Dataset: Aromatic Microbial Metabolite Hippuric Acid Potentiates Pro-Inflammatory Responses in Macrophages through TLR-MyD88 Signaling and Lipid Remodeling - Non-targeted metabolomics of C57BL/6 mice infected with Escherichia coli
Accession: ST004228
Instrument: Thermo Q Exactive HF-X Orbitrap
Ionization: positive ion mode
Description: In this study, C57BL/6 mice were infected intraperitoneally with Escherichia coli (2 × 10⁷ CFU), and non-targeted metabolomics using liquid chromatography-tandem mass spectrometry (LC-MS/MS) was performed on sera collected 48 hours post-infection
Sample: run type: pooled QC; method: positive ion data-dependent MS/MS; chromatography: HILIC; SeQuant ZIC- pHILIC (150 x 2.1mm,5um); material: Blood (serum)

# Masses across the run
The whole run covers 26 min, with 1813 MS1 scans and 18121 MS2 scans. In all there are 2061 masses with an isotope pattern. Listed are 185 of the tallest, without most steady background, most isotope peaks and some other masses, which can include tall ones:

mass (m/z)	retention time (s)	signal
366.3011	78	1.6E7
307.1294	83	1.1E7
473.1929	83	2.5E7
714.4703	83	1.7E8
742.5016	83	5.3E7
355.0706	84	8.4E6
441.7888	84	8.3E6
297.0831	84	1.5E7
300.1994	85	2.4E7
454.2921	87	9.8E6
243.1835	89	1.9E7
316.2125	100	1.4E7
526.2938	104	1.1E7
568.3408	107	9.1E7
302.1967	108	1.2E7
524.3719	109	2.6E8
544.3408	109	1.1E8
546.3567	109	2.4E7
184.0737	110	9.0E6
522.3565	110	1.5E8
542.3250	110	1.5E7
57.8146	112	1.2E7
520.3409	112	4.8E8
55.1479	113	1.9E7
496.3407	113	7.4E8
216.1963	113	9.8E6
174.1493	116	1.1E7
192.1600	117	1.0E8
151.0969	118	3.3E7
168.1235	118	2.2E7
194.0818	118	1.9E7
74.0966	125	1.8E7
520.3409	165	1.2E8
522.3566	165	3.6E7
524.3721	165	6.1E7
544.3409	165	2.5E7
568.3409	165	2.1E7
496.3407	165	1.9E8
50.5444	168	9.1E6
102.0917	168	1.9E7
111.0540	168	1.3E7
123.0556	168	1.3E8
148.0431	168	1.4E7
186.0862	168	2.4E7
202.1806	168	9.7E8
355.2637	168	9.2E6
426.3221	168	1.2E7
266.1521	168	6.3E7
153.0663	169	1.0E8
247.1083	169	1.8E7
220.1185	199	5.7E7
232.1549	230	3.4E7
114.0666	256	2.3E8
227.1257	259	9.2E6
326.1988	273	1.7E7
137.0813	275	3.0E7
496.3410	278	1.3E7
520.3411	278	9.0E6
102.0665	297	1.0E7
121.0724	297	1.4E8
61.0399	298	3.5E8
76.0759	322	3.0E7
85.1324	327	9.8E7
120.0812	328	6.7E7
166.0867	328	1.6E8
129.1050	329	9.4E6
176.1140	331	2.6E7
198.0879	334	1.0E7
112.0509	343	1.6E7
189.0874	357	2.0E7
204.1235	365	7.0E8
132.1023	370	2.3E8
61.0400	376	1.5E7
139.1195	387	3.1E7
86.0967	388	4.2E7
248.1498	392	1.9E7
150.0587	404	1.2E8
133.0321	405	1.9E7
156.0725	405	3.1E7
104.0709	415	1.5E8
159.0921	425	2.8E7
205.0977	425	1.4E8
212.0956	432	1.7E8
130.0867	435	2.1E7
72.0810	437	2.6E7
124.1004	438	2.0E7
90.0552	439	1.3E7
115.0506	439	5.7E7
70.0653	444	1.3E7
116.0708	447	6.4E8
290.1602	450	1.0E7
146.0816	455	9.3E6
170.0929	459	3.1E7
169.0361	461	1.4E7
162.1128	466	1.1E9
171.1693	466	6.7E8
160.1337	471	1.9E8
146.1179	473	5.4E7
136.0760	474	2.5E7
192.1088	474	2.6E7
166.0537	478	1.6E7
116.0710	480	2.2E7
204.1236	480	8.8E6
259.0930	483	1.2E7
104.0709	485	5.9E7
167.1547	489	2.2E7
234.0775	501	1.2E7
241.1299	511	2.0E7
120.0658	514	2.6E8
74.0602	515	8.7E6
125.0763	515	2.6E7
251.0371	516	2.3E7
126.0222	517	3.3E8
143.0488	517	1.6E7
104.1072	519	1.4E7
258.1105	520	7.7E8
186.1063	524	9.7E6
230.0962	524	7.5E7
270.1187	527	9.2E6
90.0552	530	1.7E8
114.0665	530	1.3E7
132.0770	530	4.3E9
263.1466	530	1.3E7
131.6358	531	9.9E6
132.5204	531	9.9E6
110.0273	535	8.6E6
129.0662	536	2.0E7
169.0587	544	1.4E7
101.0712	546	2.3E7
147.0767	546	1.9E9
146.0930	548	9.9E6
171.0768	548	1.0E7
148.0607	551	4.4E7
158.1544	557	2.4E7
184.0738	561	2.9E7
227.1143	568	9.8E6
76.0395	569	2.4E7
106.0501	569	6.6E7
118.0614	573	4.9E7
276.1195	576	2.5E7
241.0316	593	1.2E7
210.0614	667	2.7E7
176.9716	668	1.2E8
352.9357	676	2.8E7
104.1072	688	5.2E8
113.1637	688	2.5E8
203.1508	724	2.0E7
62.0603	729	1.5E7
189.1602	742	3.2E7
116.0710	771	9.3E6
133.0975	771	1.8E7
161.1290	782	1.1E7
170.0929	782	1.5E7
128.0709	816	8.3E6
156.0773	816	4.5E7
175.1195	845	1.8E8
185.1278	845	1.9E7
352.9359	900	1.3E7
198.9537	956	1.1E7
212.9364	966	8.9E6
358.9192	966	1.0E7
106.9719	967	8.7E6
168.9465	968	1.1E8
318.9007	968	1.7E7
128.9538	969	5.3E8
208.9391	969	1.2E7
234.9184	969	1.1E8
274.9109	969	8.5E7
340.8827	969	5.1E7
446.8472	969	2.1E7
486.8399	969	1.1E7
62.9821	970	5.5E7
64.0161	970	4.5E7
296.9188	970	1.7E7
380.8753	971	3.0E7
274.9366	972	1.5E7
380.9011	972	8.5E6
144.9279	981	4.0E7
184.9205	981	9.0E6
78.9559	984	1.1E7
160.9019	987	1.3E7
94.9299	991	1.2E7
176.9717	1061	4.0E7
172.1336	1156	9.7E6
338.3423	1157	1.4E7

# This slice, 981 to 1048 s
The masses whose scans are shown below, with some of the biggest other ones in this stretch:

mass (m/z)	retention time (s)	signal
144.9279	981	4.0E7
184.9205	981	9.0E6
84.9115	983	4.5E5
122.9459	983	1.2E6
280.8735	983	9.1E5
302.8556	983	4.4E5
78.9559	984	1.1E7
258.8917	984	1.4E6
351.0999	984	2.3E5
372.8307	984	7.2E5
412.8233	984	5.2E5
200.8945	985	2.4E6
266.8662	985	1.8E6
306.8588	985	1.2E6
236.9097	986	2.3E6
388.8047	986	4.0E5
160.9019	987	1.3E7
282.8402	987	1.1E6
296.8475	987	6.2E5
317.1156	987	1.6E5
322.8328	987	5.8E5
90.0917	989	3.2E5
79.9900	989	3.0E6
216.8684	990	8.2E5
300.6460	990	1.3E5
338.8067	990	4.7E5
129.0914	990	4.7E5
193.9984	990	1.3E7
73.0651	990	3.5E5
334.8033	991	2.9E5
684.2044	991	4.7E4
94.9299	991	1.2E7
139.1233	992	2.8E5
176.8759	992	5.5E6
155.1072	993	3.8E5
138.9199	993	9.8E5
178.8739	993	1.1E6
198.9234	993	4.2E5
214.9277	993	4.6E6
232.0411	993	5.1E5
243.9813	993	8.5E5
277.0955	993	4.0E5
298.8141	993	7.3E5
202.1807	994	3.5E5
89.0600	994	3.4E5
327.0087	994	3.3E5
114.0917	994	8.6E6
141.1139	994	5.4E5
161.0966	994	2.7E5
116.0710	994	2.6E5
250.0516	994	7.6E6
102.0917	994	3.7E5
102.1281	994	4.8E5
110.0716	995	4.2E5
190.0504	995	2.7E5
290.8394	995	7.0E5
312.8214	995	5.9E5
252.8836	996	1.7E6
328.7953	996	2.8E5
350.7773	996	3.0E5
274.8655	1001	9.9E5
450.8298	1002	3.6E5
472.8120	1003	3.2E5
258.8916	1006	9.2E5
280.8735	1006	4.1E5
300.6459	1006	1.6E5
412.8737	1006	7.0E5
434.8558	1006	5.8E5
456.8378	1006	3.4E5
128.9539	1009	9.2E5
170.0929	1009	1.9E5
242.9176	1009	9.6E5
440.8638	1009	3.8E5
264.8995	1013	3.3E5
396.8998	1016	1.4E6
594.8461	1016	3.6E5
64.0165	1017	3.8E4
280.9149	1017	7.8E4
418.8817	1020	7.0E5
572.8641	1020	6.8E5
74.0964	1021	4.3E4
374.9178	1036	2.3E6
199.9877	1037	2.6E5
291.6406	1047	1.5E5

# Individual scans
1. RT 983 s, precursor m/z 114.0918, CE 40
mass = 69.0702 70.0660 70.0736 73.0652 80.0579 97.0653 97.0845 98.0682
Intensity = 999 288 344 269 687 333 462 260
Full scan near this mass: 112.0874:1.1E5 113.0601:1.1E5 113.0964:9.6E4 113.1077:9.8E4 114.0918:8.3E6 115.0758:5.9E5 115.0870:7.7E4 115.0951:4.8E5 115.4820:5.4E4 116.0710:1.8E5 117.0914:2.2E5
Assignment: C6H12NO+; most likely C6H11NO as [M+H]+. No structure assigned. Confidence 0.86.
Peak assignments:
  97.0653 C6H9O+
  73.0652 C4H9O+
  70.0660 C4H8N+
  69.0702 C5H9+

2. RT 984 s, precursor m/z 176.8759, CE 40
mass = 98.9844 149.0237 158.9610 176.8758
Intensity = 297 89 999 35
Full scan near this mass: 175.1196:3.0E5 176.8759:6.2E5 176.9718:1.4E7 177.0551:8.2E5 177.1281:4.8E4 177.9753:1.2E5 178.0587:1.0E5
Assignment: Reads as inorganic or metal-containing ion. Confidence 0.80. The spectrum may be mixed.

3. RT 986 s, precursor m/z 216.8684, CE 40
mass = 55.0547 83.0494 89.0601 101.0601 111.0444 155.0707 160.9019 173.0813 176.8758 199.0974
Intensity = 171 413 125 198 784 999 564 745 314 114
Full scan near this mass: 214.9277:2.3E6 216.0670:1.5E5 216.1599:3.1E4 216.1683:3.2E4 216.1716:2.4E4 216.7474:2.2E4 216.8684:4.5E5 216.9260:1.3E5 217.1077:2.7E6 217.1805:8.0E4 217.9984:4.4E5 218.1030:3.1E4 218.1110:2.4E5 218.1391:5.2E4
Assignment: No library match. Formula: undetermined. The spectrum may be mixed.

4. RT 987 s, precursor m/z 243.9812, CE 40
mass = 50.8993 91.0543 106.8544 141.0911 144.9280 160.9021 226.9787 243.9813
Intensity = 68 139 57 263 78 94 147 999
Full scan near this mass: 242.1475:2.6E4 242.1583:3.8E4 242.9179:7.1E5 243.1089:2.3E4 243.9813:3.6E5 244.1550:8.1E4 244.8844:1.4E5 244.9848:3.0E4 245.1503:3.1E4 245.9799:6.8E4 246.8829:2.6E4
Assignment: Reads as inorganic or metal-containing ion. Confidence 0.65.

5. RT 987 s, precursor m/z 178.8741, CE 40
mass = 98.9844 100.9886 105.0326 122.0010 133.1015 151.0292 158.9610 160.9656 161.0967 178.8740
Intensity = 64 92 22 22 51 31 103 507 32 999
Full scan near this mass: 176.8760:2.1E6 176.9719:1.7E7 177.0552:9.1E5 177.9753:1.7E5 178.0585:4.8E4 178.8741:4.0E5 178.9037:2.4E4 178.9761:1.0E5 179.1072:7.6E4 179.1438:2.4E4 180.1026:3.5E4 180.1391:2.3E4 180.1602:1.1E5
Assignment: Reads as inorganic or metal-containing ion. Confidence 0.80.

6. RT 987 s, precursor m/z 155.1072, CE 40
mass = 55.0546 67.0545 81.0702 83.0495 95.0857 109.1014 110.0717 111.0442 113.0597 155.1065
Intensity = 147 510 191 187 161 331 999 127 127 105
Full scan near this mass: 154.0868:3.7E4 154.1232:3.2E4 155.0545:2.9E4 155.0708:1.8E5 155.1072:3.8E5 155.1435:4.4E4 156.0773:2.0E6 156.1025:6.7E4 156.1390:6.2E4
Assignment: C9H15O2+; most likely C9H14O2 as [M+H]+. No structure assigned. Confidence 0.86.
Candidates for C9H14O2 [M+H]+, with the chance of each:
  5-pentyl-3H-furan-2-one, CCCCCC1=CCC(=O)O1 (0.06)
  not listed (0.94)
Peak assignments:
  155.1065 C9H15O2+ (precursor)
  113.0597 C6H9O2+
  111.0442 C6H7O2+
  109.1014 C8H13+
  95.0857 C7H11+
  83.0495 C5H7O+
  81.0702 C6H9+
  67.0545 C5H7+
  55.0546 C4H7+

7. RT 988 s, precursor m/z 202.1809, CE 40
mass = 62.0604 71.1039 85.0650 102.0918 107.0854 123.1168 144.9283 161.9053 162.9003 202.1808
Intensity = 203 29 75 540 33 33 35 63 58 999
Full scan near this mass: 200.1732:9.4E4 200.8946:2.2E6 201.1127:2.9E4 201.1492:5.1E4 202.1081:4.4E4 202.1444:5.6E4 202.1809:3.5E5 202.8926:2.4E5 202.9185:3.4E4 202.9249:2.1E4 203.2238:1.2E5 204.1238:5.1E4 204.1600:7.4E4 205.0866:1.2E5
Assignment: [M+H]+ of C11H23NO2; a weak lead is 4-Hydroxy-1-(2-hydroxyethyl)-2,2,6,6-tetramethylpiperidine, CC1(C)CC(O)CC(C)(C)N1CCO or something close to it. Confidence 0.51. Likely class: Piperidines.
Candidates for C11H23NO2 [M+H]+, with the chance of each:
  4-Hydroxy-1-(2-hydroxyethyl)-2,2,6,6-tetramethylpiperidine, CC1(C)CC(O)CC(C)(C)N1CCO (0.38)
  1-(2-hydroxyethyl)-2,2,5,6-tetramethylpiperidin-4-ol, CC1C(O)CC(C)(C)N(CCO)C1C (0.04)
  1-(2-hydroxyethyl)-2,2,5,5-tetramethylpiperidin-4-ol, CC1(C)CN(CCO)C(C)(C)CC1O (0.04)
  not listed (0.54)
Peak assignments:
  202.1808 C11H24NO2+ (precursor)
  123.1168 C9H15+
  107.0854 C8H11+
  102.0918 C5H12NO+
  85.0650 C5H9O+
  62.0604 C2H8NO+

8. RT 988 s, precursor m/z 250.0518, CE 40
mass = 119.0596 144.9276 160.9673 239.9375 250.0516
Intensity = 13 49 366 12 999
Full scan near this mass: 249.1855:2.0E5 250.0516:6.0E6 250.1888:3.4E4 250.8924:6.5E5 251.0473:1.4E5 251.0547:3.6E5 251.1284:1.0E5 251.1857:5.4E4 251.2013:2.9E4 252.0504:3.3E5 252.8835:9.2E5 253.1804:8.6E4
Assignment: Reads as inorganic or metal-containing ion. Confidence 0.65.

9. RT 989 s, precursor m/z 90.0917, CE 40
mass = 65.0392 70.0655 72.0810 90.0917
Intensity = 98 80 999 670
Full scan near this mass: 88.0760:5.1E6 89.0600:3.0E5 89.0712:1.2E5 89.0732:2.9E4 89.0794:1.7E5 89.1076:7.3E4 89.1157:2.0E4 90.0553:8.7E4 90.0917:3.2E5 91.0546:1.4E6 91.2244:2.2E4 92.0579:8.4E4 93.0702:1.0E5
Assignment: [M+H]+ of C4H11NO; a weak lead is Dimethylethanolamine, CN(C)CCO or something close to it. Confidence 0.51. Likely class: Organonitrogen compounds.
Candidates for C4H11NO [M+H]+, with the chance of each:
  Dimethylethanolamine, CN(C)CCO (0.48)
  not listed (0.52)
Peak assignments:
  90.0917 C4H12NO+ (precursor)
  72.0810 C4H10N+

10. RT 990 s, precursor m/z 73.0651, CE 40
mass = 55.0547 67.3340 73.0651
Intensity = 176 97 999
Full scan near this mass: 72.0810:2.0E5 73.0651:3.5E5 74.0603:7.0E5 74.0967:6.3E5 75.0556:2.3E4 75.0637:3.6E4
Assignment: Composition C4H9O+; not identified further. May be an in-source fragment. Confidence 0.96.
Peak assignments:
  73.0651 C4H9O+ (precursor)
  55.0547 C4H7+

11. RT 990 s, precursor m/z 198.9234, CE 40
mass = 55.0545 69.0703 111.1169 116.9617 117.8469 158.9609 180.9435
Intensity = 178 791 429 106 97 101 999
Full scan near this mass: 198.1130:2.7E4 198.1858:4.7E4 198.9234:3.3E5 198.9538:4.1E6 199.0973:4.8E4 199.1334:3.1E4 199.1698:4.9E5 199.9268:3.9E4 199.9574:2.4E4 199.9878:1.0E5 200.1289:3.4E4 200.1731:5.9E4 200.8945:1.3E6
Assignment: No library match. Formula: undetermined. The spectrum may be mixed.

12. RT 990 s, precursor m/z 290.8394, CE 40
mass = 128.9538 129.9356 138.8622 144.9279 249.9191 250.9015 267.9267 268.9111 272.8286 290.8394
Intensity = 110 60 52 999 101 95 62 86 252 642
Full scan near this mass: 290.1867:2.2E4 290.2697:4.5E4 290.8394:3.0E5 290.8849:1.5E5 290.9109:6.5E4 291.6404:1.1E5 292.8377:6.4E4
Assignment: Reads as inorganic or metal-containing ion. Confidence 0.80.

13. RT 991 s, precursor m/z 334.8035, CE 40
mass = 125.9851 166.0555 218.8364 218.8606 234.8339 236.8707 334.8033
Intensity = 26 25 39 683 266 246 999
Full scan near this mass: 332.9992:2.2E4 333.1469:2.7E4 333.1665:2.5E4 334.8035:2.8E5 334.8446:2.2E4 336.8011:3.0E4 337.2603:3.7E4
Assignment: Reads as inorganic or metal-containing ion. Confidence 0.80.

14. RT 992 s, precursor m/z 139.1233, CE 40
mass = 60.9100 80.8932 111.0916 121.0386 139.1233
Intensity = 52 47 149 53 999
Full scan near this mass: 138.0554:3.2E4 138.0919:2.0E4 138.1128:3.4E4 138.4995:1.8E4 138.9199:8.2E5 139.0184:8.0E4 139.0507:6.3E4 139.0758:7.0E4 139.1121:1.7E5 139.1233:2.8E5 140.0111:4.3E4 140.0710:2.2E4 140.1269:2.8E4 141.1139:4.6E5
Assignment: Composition C8H15N2+; not identified further. The spectrum may be mixed.

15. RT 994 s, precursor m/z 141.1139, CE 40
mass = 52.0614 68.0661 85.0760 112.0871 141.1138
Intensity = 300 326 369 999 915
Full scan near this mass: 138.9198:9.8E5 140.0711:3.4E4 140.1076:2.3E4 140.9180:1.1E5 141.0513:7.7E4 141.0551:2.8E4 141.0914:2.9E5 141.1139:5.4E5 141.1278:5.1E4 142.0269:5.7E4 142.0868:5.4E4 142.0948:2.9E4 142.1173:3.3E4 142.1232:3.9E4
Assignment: [M+H]+ of C6H12N4; probably Methenamine, C1N2CN3CN1CN(C2)C3 or a near isomer. Confidence 0.83. The spectrum may be mixed.
Candidates for C6H12N4 [M+H]+, with the chance of each:
  Methenamine, C1N2CN3CN1CN(C2)C3 (0.48)
  1,3,5,7-tetrazatricyclo[5.1.1.13,5]decane, C1N2CN1CN1CN(C1)C2 (0.19)
  not listed (0.33)
Peak assignments:
  141.1138 C6H13N4+ (precursor)
  112.0871 C5H10N3+
  85.0760 C4H9N2+

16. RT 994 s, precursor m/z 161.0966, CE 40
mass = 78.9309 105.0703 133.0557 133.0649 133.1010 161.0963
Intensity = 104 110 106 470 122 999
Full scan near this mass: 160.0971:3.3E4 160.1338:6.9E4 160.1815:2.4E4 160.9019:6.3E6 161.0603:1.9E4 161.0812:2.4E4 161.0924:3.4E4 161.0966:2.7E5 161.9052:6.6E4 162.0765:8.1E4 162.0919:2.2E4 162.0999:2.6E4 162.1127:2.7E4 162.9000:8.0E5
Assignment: Composition C11H13O+; not identified further. May be an in-source fragment. Confidence 1.00.
Peak assignments:
  161.0963 C11H13O+ (precursor)
  133.1010 C10H13+
  133.0649 C9H9O+
  105.0703 C8H9+

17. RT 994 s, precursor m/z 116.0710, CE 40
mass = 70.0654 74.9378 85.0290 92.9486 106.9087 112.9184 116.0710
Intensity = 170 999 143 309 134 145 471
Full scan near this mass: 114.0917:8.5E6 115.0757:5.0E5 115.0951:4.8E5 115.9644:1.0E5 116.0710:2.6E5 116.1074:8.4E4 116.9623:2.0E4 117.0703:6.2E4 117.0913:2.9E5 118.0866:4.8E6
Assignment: Composition C5H10NO2+; not identified further. May be an in-source fragment.

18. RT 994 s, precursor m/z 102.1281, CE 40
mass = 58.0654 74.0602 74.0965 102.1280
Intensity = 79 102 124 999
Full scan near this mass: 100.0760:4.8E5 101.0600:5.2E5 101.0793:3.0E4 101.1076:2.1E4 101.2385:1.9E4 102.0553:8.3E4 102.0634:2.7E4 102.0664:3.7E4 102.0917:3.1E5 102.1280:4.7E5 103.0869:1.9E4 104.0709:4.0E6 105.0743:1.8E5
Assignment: C6H16N+; most likely C6H15N as [M+H]+. No structure assigned. Confidence 0.83. Likely class: Organonitrogen compounds.
Candidates for C6H15N [M+H]+, with the chance of each:
  Triethylamine, CCN(CC)CC (0.41)
  hexylamine, CCCCCCN (0.23)
  1,3-Dimethylbutylamine, CC(C)CC(C)N (0.04)
  not listed (0.32)
Peak assignments:
  102.1280 C6H16N+ (precursor)
  74.0965 C4H12N+
  58.0654 C3H8N+

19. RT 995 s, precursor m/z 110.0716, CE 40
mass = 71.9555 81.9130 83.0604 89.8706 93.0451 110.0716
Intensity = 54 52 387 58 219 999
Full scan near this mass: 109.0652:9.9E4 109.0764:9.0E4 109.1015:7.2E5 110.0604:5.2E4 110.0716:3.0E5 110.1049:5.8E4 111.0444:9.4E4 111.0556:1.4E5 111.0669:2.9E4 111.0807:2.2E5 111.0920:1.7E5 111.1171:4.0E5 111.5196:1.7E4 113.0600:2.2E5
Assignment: Composition C5H8N3+; not identified further. May be an in-source fragment. Confidence 0.99.
Peak assignments:
  110.0716 C5H8N3+ (precursor)
  93.0451 C5H5N2+
  83.0604 C4H7N2+

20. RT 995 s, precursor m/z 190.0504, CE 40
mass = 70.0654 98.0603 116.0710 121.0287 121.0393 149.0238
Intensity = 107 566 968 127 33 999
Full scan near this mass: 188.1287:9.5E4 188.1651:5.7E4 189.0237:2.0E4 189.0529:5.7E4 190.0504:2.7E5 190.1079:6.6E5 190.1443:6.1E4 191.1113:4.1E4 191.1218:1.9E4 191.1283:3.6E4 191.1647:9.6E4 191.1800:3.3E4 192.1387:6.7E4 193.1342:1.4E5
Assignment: Tentative composition C10H8NO3+. The spectrum may be mixed.

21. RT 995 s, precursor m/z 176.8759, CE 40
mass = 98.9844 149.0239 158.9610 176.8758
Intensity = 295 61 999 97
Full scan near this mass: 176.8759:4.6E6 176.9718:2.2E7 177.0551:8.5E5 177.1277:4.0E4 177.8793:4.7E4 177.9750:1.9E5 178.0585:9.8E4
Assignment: Reads as inorganic or metal-containing ion. Confidence 0.80. The spectrum may be mixed.

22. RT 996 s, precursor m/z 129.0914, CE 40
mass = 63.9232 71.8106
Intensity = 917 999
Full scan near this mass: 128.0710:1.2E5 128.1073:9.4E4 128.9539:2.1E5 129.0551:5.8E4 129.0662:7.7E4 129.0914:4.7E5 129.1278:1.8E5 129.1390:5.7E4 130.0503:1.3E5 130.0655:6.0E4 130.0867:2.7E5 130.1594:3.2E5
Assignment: Composition C7H13O2+; not identified further. A better scan would help confirm this. The spectrum may be mixed.

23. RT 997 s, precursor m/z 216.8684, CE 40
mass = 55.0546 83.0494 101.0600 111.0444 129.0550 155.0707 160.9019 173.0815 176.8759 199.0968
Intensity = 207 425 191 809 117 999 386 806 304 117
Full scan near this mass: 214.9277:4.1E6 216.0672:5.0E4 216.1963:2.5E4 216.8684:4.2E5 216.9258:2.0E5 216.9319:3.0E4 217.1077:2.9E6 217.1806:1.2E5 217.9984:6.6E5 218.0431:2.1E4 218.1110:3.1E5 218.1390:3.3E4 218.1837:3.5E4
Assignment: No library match. Formula: undetermined. The spectrum may be mixed.

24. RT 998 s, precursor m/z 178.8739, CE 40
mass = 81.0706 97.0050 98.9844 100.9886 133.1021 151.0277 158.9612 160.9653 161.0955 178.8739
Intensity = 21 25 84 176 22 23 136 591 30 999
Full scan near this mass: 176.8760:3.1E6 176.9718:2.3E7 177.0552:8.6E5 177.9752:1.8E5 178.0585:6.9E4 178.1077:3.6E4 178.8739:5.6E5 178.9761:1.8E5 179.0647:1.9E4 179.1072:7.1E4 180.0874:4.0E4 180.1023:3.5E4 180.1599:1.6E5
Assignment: Reads as inorganic or metal-containing ion. Confidence 0.80.

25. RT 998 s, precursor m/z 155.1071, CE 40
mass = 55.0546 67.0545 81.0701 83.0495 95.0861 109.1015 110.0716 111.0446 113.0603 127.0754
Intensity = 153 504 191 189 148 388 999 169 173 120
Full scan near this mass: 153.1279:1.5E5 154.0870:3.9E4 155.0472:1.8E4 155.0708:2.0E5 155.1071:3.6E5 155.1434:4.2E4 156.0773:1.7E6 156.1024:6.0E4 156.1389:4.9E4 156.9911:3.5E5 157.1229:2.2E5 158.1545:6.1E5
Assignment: C9H15O2+; most likely C9H14O2 as [M+H]+. No structure assigned. Confidence 0.86.
Candidates for C9H14O2 [M+H]+, with the chance of each:
  5-pentyl-3H-furan-2-one, CCCCCC1=CCC(=O)O1 (0.06)
  not listed (0.94)
Peak assignments:
  127.0754 C7H11O2+
  113.0603 C6H9O2+
  111.0446 C6H7O2+
  109.1015 C8H13+
  95.0861 C7H11+
  83.0495 C5H7O+
  81.0701 C6H9+
  67.0545 C5H7+
  55.0546 C4H7+

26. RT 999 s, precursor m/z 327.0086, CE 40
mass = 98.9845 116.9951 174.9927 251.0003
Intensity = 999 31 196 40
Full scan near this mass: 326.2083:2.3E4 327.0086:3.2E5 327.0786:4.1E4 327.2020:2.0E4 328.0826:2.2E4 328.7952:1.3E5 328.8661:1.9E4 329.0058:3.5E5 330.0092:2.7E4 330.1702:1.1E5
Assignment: Tentative composition C9H19Cl3O4P+. Confidence 0.88. Likely class: Organic phosphoric acids and derivatives.

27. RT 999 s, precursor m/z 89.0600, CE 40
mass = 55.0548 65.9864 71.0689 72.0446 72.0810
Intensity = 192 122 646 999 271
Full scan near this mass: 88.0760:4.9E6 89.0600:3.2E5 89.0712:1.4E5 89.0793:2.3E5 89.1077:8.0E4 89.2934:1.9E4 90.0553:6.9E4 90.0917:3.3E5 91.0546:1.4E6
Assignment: Tentative composition C4H9O2+. May be an in-source fragment. The spectrum may be mixed.

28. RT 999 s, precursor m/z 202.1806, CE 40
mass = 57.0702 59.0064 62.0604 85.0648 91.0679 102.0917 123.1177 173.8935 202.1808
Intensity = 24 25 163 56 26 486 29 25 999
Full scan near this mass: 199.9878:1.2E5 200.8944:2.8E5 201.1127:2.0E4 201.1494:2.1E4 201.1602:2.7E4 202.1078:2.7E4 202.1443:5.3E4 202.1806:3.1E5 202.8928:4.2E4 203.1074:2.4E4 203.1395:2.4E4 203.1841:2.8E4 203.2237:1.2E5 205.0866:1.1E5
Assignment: [M+H]+ of C11H23NO2; a weak lead is 4-Hydroxy-1-(2-hydroxyethyl)-2,2,6,6-tetramethylpiperidine, CC1(C)CC(O)CC(C)(C)N1CCO or something close to it. Confidence 0.53. Likely class: Piperidines.
Candidates for C11H23NO2 [M+H]+, with the chance of each:
  4-Hydroxy-1-(2-hydroxyethyl)-2,2,6,6-tetramethylpiperidine, CC1(C)CC(O)CC(C)(C)N1CCO (0.39)
  1-(2-hydroxyethyl)-2,2,5,6-tetramethylpiperidin-4-ol, CC1C(O)CC(C)(C)N(CCO)C1C (0.04)
  1-(2-hydroxyethyl)-2,2,5,5-tetramethylpiperidin-4-ol, CC1(C)CN(CCO)C(C)(C)CC1O (0.04)
  not listed (0.53)
Peak assignments:
  202.1808 C11H24NO2+ (precursor)
  123.1177 C9H15+
  102.0917 C5H12NO+
  85.0648 C5H9O+
  62.0604 C2H8NO+
  57.0702 C4H9+

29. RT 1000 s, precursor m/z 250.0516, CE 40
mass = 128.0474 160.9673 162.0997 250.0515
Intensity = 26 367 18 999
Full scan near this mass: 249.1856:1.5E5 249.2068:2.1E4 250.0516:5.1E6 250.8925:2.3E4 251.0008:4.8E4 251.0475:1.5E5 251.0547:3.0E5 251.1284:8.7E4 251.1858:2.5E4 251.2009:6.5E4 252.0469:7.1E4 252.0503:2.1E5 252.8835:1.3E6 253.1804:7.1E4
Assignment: Composition C7H17KNO4S+; not identified further. Another ion of the same compound would help confirm this. Confidence 0.93.
Peak assignments:
  250.0515 C7H17KNO4S+ (precursor)
  160.9673 C3H6KO3S+
  128.0474 C4H11KNO+

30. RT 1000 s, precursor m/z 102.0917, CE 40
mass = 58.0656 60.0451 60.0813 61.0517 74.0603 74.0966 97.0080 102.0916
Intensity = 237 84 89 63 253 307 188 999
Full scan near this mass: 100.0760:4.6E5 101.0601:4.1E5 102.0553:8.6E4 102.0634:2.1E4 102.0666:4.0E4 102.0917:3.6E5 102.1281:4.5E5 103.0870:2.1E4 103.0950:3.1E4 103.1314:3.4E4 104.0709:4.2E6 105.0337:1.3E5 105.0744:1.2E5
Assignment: Composition C5H12NO+; not identified further. Confidence 1.00.
Peak assignments:
  102.0916 C5H12NO+ (precursor)
  74.0966 C4H12N+
  74.0603 C3H8NO+
  60.0813 C3H10N+
  60.0451 C2H6NO+
  58.0656 C3H8N+

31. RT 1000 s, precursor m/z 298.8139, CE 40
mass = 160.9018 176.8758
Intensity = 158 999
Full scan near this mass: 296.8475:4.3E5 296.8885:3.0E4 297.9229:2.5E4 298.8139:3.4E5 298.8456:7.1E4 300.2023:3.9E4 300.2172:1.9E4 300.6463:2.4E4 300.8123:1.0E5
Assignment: Reads as inorganic or metal-containing ion. Confidence 0.65.

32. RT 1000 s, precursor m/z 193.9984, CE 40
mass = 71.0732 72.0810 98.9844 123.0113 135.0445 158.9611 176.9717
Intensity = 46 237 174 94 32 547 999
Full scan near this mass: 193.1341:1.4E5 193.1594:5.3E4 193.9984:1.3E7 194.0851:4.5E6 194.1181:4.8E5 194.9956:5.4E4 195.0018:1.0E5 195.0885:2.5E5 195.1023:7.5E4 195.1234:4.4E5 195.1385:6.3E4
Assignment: [M+NH4]+ of CH6O6P2, probably Medronic acid, O=P(O)(O)CP(=O)(O)O. Confidence 0.80. Likely class: Organic phosphonic acids and derivatives.
Candidates for CH6O6P2 [M+NH4]+, with the chance of each:
  Medronic acid, O=P(O)(O)CP(=O)(O)O (0.80)
  not listed (0.20)
Peak assignments:
  176.9717 CH7O6P2+
  158.9611 CH5O5P2+

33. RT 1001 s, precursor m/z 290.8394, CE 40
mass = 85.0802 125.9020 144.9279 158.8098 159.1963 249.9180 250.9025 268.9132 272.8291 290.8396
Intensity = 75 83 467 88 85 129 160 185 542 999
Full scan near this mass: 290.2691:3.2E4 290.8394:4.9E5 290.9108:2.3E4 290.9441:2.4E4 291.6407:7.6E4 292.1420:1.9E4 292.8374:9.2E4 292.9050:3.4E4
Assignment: Reads as inorganic or metal-containing ion. Confidence 0.80.

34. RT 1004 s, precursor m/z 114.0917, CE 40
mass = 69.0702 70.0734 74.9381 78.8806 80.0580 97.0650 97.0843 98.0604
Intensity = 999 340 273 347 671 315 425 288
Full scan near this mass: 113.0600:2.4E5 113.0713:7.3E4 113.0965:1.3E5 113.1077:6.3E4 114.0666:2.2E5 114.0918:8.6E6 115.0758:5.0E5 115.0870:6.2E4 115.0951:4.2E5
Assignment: C6H12NO+; most likely C6H11NO as [M+H]+. No structure assigned. Much of the strong signal is not assigned to this ion.

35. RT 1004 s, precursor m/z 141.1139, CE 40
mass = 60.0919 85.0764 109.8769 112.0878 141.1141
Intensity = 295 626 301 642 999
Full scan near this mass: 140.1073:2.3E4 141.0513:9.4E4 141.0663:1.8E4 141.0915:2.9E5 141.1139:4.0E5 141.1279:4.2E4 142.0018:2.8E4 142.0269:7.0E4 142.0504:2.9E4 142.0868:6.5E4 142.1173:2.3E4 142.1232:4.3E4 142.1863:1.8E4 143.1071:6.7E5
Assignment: [M+H]+ of C6H12N4; a weak lead is Methenamine, C1N2CN3CN1CN(C2)C3 or something close to it. Confidence 0.62. The spectrum may be mixed.
Candidates for C6H12N4 [M+H]+, with the chance of each:
  Methenamine, C1N2CN3CN1CN(C2)C3 (0.48)
  1,3,5,7-tetrazatricyclo[5.1.1.13,5]decane, C1N2CN1CN1CN(C1)C2 (0.27)
  not listed (0.25)
Peak assignments:
  141.1141 C6H13N4+ (precursor)
  112.0878 C5H10N3+
  85.0764 C4H9N2+

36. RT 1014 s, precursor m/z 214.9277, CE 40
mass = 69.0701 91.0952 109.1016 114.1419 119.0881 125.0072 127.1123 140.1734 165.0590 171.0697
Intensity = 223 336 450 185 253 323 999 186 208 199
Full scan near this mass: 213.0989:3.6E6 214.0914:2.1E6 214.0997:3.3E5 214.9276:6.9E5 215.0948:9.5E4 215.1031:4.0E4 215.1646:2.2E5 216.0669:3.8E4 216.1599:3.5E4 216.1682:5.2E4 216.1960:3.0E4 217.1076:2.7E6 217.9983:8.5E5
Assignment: Tentative composition CH6KO6P2+. Another ion of the same compound would help confirm this.

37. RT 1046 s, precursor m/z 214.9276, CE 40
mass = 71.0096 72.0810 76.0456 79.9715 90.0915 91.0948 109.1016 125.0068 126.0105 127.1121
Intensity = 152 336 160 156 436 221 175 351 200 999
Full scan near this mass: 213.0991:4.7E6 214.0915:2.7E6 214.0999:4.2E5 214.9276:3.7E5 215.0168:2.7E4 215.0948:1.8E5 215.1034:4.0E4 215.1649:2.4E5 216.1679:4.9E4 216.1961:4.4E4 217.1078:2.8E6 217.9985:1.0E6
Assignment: Tentative composition CH6KO6P2+. Another ion of the same compound would help confirm this. The spectrum may be mixed.

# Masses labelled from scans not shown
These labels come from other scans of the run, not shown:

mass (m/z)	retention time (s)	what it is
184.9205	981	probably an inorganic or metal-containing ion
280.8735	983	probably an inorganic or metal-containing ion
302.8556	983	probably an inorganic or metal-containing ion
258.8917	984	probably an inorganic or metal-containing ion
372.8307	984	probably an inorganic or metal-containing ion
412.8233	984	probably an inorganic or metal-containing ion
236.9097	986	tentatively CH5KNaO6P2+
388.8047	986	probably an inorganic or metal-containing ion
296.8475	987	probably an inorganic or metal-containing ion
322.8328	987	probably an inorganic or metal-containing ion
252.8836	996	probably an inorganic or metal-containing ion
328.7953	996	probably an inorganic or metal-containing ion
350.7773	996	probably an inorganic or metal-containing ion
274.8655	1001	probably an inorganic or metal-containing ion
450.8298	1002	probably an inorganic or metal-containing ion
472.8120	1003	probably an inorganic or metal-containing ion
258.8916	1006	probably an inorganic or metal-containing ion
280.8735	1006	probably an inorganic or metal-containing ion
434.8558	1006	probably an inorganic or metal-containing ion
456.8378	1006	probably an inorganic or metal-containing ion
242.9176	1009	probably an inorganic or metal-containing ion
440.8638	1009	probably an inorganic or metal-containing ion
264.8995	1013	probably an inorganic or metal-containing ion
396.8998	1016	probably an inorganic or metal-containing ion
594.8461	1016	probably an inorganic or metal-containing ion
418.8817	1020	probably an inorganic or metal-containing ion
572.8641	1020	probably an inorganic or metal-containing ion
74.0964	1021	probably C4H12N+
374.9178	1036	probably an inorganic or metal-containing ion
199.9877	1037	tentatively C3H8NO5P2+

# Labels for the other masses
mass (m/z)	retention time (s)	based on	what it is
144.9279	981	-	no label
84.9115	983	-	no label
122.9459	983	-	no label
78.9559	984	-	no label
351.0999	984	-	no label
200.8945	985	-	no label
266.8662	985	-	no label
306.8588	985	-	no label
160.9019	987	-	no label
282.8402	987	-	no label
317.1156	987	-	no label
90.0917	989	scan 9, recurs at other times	tentatively Dimethylethanolamine or an isomer, C4H11NO [M+H]+ (perhaps background, or a peak's tail)
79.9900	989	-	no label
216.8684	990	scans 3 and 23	no label
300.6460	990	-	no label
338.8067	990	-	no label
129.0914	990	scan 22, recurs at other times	probably C7H13O2+ (the spectrum may be mixed) (perhaps background, or a peak's tail)
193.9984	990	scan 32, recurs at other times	likely Medronic acid, CH6O6P2 [M+NH4]+ (perhaps background, or a peak's tail)
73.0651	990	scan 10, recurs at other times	probably C4H9O+ (perhaps background, or a peak's tail)
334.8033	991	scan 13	probably an inorganic or metal-containing ion
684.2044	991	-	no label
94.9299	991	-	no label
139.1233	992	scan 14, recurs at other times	probably C8H15N2+ (the spectrum may be mixed) (perhaps background, or a peak's tail)
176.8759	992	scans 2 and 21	probably an inorganic or metal-containing ion
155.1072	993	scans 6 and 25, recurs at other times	probably C9H14O2 [M+H]+ (perhaps background, or a peak's tail)
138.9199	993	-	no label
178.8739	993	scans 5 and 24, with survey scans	probably an isotope peak of 176.8759
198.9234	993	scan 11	no label
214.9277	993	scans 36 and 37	tentatively CH6KO6P2+
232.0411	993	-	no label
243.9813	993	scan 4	probably an inorganic or metal-containing ion
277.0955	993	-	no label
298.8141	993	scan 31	probably an inorganic or metal-containing ion
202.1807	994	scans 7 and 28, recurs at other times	tentatively 4-Hydroxy-1-(2-hydroxyethyl)-2,2,6,6-tetramethylpiperidine or an isomer, C11H23NO2 [M+H]+, usually a lab contaminant (perhaps background, or a peak's tail)
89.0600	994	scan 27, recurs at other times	tentatively C4H9O2+ (the spectrum may be mixed) (perhaps background, or a peak's tail)
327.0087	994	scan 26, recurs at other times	tentatively C9H19Cl3O4P+ (perhaps background, or a peak's tail)
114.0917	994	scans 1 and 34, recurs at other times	probably C6H11NO [M+H]+ (perhaps background, or a peak's tail)
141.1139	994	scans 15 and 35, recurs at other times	likely Methenamine or an isomer, C6H12N4 [M+H]+ (the spectrum may be mixed), usually a lab contaminant (perhaps background, or a peak's tail)
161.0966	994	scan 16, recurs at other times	C11H13O+ (perhaps background, or a peak's tail)
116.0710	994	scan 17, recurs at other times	probably C5H10NO2+ (perhaps background, or a peak's tail)
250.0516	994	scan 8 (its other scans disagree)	probably an inorganic or metal-containing ion
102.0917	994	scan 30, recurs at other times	C5H12NO+ (perhaps background, or a peak's tail)
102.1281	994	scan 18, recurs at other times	probably C6H15N [M+H]+ (perhaps background, or a peak's tail)
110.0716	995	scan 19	C5H8N3+
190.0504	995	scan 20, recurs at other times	tentatively C10H8NO3+ (the spectrum may be mixed) (perhaps background, or a peak's tail)
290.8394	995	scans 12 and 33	probably an inorganic or metal-containing ion
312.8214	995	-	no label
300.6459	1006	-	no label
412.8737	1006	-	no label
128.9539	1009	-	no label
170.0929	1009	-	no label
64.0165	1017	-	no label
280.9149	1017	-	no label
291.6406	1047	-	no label